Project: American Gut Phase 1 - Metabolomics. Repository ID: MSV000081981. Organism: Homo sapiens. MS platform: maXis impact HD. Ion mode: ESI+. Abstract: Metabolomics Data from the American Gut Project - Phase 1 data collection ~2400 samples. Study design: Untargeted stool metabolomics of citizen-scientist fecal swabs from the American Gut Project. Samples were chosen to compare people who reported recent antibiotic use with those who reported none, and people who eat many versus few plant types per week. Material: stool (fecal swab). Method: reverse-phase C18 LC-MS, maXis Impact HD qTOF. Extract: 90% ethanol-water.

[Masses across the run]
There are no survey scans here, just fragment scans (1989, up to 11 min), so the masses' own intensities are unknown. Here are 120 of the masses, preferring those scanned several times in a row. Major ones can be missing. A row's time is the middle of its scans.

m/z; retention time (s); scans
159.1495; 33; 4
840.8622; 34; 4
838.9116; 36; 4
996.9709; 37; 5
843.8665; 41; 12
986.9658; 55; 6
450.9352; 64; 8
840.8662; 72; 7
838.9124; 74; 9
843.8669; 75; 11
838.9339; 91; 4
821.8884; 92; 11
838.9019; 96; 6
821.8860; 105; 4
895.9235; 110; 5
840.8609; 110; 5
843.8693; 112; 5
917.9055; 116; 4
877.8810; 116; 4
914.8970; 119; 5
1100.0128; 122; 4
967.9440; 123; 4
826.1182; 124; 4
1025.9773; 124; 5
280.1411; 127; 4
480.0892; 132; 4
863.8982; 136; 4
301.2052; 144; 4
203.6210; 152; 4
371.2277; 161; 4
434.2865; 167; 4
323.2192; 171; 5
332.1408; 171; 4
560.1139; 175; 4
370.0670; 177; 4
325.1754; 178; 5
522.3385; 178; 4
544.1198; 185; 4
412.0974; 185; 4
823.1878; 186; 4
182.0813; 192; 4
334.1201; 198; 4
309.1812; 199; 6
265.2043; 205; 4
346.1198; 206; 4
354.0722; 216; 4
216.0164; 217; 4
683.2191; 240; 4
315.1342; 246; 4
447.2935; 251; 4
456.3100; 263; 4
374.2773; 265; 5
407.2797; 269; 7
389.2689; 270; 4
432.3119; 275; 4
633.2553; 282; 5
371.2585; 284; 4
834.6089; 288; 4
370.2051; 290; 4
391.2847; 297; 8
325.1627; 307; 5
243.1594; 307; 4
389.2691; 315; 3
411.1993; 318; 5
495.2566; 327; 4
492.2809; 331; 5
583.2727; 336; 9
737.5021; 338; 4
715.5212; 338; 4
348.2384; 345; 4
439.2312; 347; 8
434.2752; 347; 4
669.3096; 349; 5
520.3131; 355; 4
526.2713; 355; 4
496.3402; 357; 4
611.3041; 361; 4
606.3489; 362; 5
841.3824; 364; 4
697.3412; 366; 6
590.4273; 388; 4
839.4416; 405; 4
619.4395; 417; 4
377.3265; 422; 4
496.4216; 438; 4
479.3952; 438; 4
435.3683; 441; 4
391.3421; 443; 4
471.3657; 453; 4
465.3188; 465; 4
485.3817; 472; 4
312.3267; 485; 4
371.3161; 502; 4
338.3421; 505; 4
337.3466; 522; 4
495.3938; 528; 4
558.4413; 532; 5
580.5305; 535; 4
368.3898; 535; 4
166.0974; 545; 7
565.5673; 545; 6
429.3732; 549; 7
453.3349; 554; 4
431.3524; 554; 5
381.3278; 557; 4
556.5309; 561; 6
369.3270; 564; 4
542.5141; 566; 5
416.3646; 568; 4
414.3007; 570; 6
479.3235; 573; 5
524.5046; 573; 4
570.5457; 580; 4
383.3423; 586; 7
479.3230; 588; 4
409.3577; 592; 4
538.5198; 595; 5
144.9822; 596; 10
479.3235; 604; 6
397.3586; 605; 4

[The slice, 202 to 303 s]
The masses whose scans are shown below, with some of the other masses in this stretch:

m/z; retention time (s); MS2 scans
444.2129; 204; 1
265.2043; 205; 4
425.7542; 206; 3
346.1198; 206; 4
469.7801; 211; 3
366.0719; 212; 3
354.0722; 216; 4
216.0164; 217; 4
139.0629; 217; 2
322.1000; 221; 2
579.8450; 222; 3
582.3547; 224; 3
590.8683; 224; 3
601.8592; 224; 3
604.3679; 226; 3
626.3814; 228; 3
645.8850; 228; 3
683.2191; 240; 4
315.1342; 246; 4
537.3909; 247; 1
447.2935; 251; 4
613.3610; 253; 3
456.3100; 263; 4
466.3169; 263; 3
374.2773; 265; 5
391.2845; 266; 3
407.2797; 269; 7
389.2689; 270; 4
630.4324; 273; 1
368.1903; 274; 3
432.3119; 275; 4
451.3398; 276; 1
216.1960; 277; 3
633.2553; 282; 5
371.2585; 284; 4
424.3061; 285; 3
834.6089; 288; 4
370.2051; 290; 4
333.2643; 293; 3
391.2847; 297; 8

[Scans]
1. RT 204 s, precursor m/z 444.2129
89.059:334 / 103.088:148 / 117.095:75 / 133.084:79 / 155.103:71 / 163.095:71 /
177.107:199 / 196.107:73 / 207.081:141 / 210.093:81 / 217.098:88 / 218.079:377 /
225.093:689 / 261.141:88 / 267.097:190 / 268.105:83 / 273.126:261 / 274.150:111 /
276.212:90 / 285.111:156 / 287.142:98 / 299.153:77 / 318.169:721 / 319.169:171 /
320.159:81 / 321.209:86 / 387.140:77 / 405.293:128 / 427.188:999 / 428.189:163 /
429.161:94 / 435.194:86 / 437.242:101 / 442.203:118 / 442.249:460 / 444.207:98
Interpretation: Ion formula probably C23H30N3O6+.
Assigned peaks:
  207.081 C15H11O+
  217.098 C12H13N2O2+
  267.097 C12H15N2O5+
  287.142 C21H19O+
  318.169 C18H24NO4+
  319.169 C22H23O2+
  427.188 C23H27N2O6+ loss of NH3

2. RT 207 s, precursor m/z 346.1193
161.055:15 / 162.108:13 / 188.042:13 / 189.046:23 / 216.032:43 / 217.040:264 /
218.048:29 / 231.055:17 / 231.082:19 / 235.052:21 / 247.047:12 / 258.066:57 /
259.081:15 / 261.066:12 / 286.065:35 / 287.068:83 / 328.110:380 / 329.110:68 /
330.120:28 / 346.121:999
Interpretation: [M+H]+ of C17H16FN3O4; best candidate, uncertain: 3-oxociprofloxacin, O=C1CN(c2cc3c(cc2F)c(=O)c(C(=O)O)cn3C2CC2)CCN1. Class: Quinolines and derivatives.
Assigned peaks:
  161.055 C5H9N2O4+
  231.082 C14H12FO2+
  235.052 C11H8FN2O3+
  328.110 C17H15FN3O3+ loss of H2O
  346.121 precursor
Chance of each structure for C17H16FN3O4 [M+H]+:
  3-oxociprofloxacin, O=C1CN(c2cc3c(cc2F)c(=O)c(C(=O)O)cn3C2CC2)CCN1, p=70%
  not listed, p=30%

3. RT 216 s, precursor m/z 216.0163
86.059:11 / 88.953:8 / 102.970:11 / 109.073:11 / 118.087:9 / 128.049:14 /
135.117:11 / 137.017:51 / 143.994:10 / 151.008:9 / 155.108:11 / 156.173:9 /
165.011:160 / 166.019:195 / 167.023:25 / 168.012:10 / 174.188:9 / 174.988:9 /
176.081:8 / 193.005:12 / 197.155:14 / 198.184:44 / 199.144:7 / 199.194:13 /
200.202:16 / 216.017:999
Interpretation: No formula scored well. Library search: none.

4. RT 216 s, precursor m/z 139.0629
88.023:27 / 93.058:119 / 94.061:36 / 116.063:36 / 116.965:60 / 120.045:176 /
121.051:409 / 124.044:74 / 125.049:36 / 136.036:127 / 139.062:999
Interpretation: Precursor loses H2O to 121.051, CH2O2 to 93.058. No formula scored well. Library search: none.

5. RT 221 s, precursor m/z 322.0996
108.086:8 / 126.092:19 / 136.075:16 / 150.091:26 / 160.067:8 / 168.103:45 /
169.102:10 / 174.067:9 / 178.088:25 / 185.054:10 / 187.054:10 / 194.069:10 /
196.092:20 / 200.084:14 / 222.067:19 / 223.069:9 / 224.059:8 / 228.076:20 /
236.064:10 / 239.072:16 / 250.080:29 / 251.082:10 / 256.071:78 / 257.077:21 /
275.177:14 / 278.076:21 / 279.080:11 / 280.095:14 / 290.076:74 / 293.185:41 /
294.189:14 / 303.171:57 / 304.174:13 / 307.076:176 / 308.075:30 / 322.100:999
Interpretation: Fragments with one fitting formula: 169.102 C13H13+. No formula scored well. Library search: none.

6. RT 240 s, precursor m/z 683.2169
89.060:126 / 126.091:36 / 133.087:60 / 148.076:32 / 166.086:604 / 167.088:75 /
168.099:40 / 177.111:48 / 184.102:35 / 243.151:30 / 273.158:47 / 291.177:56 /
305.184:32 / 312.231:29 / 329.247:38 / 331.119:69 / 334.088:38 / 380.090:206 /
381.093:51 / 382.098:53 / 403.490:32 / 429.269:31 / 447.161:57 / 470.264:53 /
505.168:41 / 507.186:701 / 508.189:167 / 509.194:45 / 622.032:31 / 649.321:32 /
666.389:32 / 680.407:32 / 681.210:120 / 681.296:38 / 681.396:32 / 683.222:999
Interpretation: Precursor loses C6H8O6 to 507.186. Fragments with one fitting formula: 133.087 C6H13O3+, 89.060 C4H9O2+. No formula scored well. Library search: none.

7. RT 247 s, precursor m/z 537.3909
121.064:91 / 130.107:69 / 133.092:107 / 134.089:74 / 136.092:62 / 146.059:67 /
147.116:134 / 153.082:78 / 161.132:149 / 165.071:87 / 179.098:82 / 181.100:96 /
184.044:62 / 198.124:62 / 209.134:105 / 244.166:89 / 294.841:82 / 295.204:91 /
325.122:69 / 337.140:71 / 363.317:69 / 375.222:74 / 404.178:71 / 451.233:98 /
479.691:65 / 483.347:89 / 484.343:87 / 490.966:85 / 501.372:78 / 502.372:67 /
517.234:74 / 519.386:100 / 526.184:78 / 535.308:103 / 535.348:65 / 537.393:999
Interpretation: Ion formula probably C30H53N2O6+. This scan alone may not settle the call.

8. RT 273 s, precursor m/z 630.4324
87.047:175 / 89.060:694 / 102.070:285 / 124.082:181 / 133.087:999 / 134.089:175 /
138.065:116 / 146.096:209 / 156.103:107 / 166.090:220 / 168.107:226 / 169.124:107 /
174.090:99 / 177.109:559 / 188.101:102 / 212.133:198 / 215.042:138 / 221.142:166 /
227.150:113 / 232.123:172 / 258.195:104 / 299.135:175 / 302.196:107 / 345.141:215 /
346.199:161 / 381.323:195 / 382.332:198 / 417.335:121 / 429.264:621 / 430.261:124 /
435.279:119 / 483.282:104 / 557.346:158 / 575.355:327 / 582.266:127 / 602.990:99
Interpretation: Fragments with one fitting formula: 156.103 C8H14NO2+, 146.096 C10H12N+, 133.087 C6H13O3+, 89.060 C4H9O2+. No formula scored well. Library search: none.

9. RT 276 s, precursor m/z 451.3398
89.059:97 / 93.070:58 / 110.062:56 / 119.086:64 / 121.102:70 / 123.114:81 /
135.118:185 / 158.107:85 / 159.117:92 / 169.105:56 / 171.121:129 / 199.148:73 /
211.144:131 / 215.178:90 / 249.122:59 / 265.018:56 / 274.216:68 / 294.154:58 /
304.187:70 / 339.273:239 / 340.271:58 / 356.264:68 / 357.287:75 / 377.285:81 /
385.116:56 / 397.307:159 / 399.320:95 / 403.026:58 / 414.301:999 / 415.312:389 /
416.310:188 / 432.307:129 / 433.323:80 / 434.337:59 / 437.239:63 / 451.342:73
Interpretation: Ion formula probably C27H47O5+. This scan alone may not settle the call. Much of the strong signal is not assigned to this ion.

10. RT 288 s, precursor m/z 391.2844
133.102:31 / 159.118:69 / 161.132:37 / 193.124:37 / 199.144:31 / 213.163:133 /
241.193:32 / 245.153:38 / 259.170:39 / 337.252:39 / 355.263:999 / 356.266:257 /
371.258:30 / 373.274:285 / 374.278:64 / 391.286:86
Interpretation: Ion formula C24H39O4+; adduct and structure open. Class: Steroids and steroid derivatives.
Assigned peaks:
  213.163 C16H21+
  355.263 C24H35O2+ loss of 2 H2O
  373.274 C24H37O3+ loss of H2O
  391.286 precursor

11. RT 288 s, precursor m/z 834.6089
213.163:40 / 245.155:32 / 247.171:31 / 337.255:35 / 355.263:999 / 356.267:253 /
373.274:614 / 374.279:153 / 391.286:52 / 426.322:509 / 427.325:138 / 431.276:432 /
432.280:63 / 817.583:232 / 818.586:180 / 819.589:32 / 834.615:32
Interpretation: Ion formula C48H84NO10+; adduct and structure open. Class: Steroids and steroid derivatives.
Assigned peaks:
  355.263 C24H35O2+
  373.274 C24H37O3+
  391.286 C24H39O4+
  426.322 C24H44NO5+
  431.276 C33H35+
  817.583 C48H81O10+ loss of NH3
  834.615 precursor

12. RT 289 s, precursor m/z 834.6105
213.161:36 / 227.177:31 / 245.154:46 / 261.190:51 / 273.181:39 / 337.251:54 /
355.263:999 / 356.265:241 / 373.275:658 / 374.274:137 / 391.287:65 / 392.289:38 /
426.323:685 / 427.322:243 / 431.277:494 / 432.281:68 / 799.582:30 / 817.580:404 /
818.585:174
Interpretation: Ion formula C48H84NO10+; adduct and structure open. Class: Steroids and steroid derivatives.
Assigned peaks:
  245.154 C16H21O2+
  355.263 C24H35O2+
  373.275 C24H37O3+
  426.323 C24H44NO5+
  427.322 C28H43O3+
  817.580 C48H81O10+ loss of NH3

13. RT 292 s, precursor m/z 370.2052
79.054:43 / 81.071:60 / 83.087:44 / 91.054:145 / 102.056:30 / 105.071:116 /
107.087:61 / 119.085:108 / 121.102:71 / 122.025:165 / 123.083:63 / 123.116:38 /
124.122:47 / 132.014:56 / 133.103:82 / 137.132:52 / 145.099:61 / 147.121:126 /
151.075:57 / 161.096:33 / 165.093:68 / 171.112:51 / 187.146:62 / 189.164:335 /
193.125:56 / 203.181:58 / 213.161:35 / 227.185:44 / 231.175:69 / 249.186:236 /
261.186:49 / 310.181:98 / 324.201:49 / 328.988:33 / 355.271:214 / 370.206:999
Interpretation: Ion formula C19H32NO4S+; adduct and structure open.
Assigned peaks:
  79.054 C6H7+
  81.071 C6H9+
  91.054 C7H7+
  102.056 C4H8NO2+
  105.071 C8H9+
  119.085 C9H11+
  121.102 C9H13+
  137.132 C10H17+
  147.121 C8H19S+
  151.075 C9H11O2+
  161.096 C11H13O+
  189.164 C14H21+
  193.125 C9H21O2S+
  231.175 C16H23O+
  249.186 C16H25O2+
  261.186 C17H25O2+
  324.201 C18H30NO2S+ loss of CH2O2
  370.206 precursor

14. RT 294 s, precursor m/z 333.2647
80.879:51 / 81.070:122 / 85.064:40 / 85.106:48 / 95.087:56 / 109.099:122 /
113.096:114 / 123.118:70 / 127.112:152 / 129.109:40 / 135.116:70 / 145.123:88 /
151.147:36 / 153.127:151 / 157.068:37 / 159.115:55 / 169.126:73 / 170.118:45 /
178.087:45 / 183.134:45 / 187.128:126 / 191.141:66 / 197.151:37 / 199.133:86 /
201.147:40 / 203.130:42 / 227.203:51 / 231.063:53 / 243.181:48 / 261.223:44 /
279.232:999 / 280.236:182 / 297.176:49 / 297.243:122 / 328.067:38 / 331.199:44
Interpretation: Ion C18H37O5+, likely [M+H]+ of C18H36O5; structure open.
Assigned peaks:
  81.070 C6H9+
  113.096 C7H13O+
  127.112 C8H15O+
  135.116 C10H15+
  145.123 C8H17O2+
  153.127 C10H17O+
  279.232 C18H31O2+ loss of 3 H2O
  297.243 C18H33O3+ loss of 2 H2O
Chance of each structure for C18H36O5 [M+H]+:
  10,11,12-trihydroxyoctadecanoic acid, CCCCCCC(O)C(O)C(O)CCCCCCCCC(=O)O, p=9%
  9,11,12-trihydroxyoctadecanoic acid, CCCCCCC(O)C(O)CC(O)CCCCCCCC(=O)O, p=4%
  9,10,12-trihydroxyoctadecanoic acid, CCCCCCC(O)CC(O)C(O)CCCCCCCC(=O)O, p=4%
  Isophloionolic acid, O=C(O)CCCCCCCC(O)C(O)CCCCCCCCO, p=3%
  not listed, p=80%

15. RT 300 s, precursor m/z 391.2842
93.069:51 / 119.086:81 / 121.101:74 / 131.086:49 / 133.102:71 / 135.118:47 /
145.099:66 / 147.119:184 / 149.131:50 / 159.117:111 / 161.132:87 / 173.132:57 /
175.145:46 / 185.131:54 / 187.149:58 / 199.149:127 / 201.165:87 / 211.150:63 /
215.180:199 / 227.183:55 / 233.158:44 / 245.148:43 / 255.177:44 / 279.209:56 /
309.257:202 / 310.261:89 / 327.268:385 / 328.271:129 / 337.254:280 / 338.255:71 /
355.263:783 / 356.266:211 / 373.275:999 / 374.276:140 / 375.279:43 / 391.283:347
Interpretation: [M+H]+ of C24H38O4. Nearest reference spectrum 12-Ketolithocholic acid, CC(CCC(=O)O)C1CCC2C3CCC4CC(O)CCC4(C)C3CC(=O)C12C; the fit is partial, so an isomer is as likely. (Lipids and lipid-like molecules / Steroids and steroid derivatives).
Assigned peaks:
  119.086 C9H11+
  121.101 C9H13+
  131.086 C10H11+
  135.118 C10H15+
  159.117 C12H15+
  173.132 C13H17+
  199.149 C15H19+
  215.180 C16H23+
  309.257 C23H33+
  327.268 C23H35O+ loss of CH2O2 + H2O
  337.254 C24H33O+ loss of 3 H2O
  355.263 C24H35O2+ loss of 2 H2O
  373.275 C24H37O3+ loss of H2O
  391.283 precursor

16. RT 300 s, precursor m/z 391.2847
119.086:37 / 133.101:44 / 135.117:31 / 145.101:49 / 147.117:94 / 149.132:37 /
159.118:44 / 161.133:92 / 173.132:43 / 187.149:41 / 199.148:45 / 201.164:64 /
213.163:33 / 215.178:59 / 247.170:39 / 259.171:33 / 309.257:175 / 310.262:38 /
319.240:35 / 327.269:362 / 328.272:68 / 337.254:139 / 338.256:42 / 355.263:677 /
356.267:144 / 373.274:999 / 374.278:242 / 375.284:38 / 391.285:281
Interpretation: Formula C24H38O4, ion [M+H]+. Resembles 12-Ketolithocholic acid (CC(CCC(=O)O)C1CCC2C3CCC4CC(O)CCC4(C)C3CC(=O)C12C) but not peak for peak; possibly an isomer.
Assigned peaks:
  119.086 C9H11+
  133.101 C10H13+
  135.117 C10H15+
  145.101 C11H13+
  147.117 C11H15+
  149.132 C11H17+
  159.118 C12H15+
  161.133 C12H17+
  173.132 C13H17+
  187.149 C14H19+
  199.148 C15H19+
  201.164 C15H21+
  213.163 C16H21+
  247.170 C16H23O2+
  259.171 C17H23O2+
  309.257 C23H33+
  327.269 C23H35O+ loss of CH2O2 + H2O
  337.254 C24H33O+ loss of 3 H2O
  355.263 C24H35O2+ loss of 2 H2O
  373.274 C24H37O3+ loss of H2O
  391.285 precursor

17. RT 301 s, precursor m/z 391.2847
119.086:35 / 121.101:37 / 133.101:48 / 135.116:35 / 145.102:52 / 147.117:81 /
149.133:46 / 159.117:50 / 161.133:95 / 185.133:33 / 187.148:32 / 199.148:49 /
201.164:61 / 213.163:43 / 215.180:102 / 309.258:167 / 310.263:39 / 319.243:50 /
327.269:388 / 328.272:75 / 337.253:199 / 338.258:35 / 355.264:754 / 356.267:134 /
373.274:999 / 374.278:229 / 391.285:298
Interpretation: [M+H]+ of C24H38O4. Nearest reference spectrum 12-Ketolithocholic acid, CC(CCC(=O)O)C1CCC2C3CCC4CC(O)CCC4(C)C3CC(=O)C12C; the fit is partial, so an isomer is as likely.
Assigned peaks:
  119.086 C9H11+
  121.101 C9H13+
  133.101 C10H13+
  135.116 C10H15+
  145.102 C11H13+
  147.117 C11H15+
  149.133 C11H17+
  159.117 C12H15+
  161.133 C12H17+
  185.133 C14H17+
  187.148 C14H19+
  199.148 C15H19+
  201.164 C15H21+
  215.180 C16H23+
  309.258 C23H33+
  319.243 C24H31+
  327.269 C23H35O+ loss of CH2O2 + H2O
  337.253 C24H33O+ loss of 3 H2O
  355.264 C24H35O2+ loss of 2 H2O
  373.274 C24H37O3+ loss of H2O
  391.285 precursor

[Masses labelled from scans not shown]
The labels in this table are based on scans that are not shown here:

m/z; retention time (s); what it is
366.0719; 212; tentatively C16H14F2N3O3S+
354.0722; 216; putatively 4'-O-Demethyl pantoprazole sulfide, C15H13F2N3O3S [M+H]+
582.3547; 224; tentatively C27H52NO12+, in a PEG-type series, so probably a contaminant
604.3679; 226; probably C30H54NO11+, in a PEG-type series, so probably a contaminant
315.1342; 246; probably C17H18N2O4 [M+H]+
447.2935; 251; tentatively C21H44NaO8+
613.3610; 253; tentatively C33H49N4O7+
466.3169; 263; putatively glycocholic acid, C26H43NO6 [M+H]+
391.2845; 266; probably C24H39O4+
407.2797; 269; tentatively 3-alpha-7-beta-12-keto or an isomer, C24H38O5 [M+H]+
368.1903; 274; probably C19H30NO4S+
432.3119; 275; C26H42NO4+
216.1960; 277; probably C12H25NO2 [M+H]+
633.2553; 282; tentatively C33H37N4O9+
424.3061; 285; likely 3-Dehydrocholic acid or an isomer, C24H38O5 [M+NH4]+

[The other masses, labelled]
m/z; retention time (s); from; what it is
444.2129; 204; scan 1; tentatively C23H30N3O6+
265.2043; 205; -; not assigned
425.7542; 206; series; probably an ethoxylated polymer, one of a series 44.026 Da apart in neutral mass
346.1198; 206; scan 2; tentatively 3-oxociprofloxacin, C17H16FN3O4 [M+H]+
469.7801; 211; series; probably an ethoxylated polymer, one of a series 44.026 Da apart in neutral mass
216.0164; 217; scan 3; not assigned
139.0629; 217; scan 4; not assigned
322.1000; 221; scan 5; not assigned
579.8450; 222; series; probably an ethoxylated polymer, one of a series 44.026 Da apart in neutral mass
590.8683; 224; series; probably an ethoxylated polymer, one of a series 44.026 Da apart in neutral mass
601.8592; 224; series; probably an ethoxylated polymer, one of a series 44.026 Da apart in neutral mass
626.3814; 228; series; probably an ethoxylated polymer, one of a series 44.026 Da apart in neutral mass
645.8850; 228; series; probably an ethoxylated polymer, one of a series 44.026 Da apart in neutral mass
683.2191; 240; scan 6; not assigned
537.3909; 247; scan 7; tentatively C30H53N2O6+
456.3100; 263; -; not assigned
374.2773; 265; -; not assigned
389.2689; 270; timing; probably [M+H-H2O]+ of the molecule that gives 407.2797 (tentatively 3-alpha-7-beta-12-keto or an isomer)
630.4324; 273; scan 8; not assigned
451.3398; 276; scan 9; tentatively C27H47O5+ (the spectrum may be mixed)
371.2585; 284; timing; probably [M+H-2H2O]+ of the molecule that gives 424.3061 (likely 3-Dehydrocholic acid or an isomer)
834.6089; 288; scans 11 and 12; C48H84NO10+
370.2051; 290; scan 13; C19H32NO4S+
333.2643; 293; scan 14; probably C18H36O5 [M+H]+
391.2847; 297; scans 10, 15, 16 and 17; tentatively 12-Ketolithocholic acid or an isomer, C24H38O4 [M+H]+

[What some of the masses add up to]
- At 269 s, 2 masses probably come from one molecule, tentatively 3-alpha-7-beta-12-keto or an isomer (C24H38O5): 407.2797 [M+H]+ and 389.2689 [M+H-H2O]+.
- At 285 s, 2 masses probably come from one molecule, likely 3-Dehydrocholic acid or an isomer (C24H38O5): 424.3061 [M+NH4]+ and 371.2585 [M+H-2H2O]+.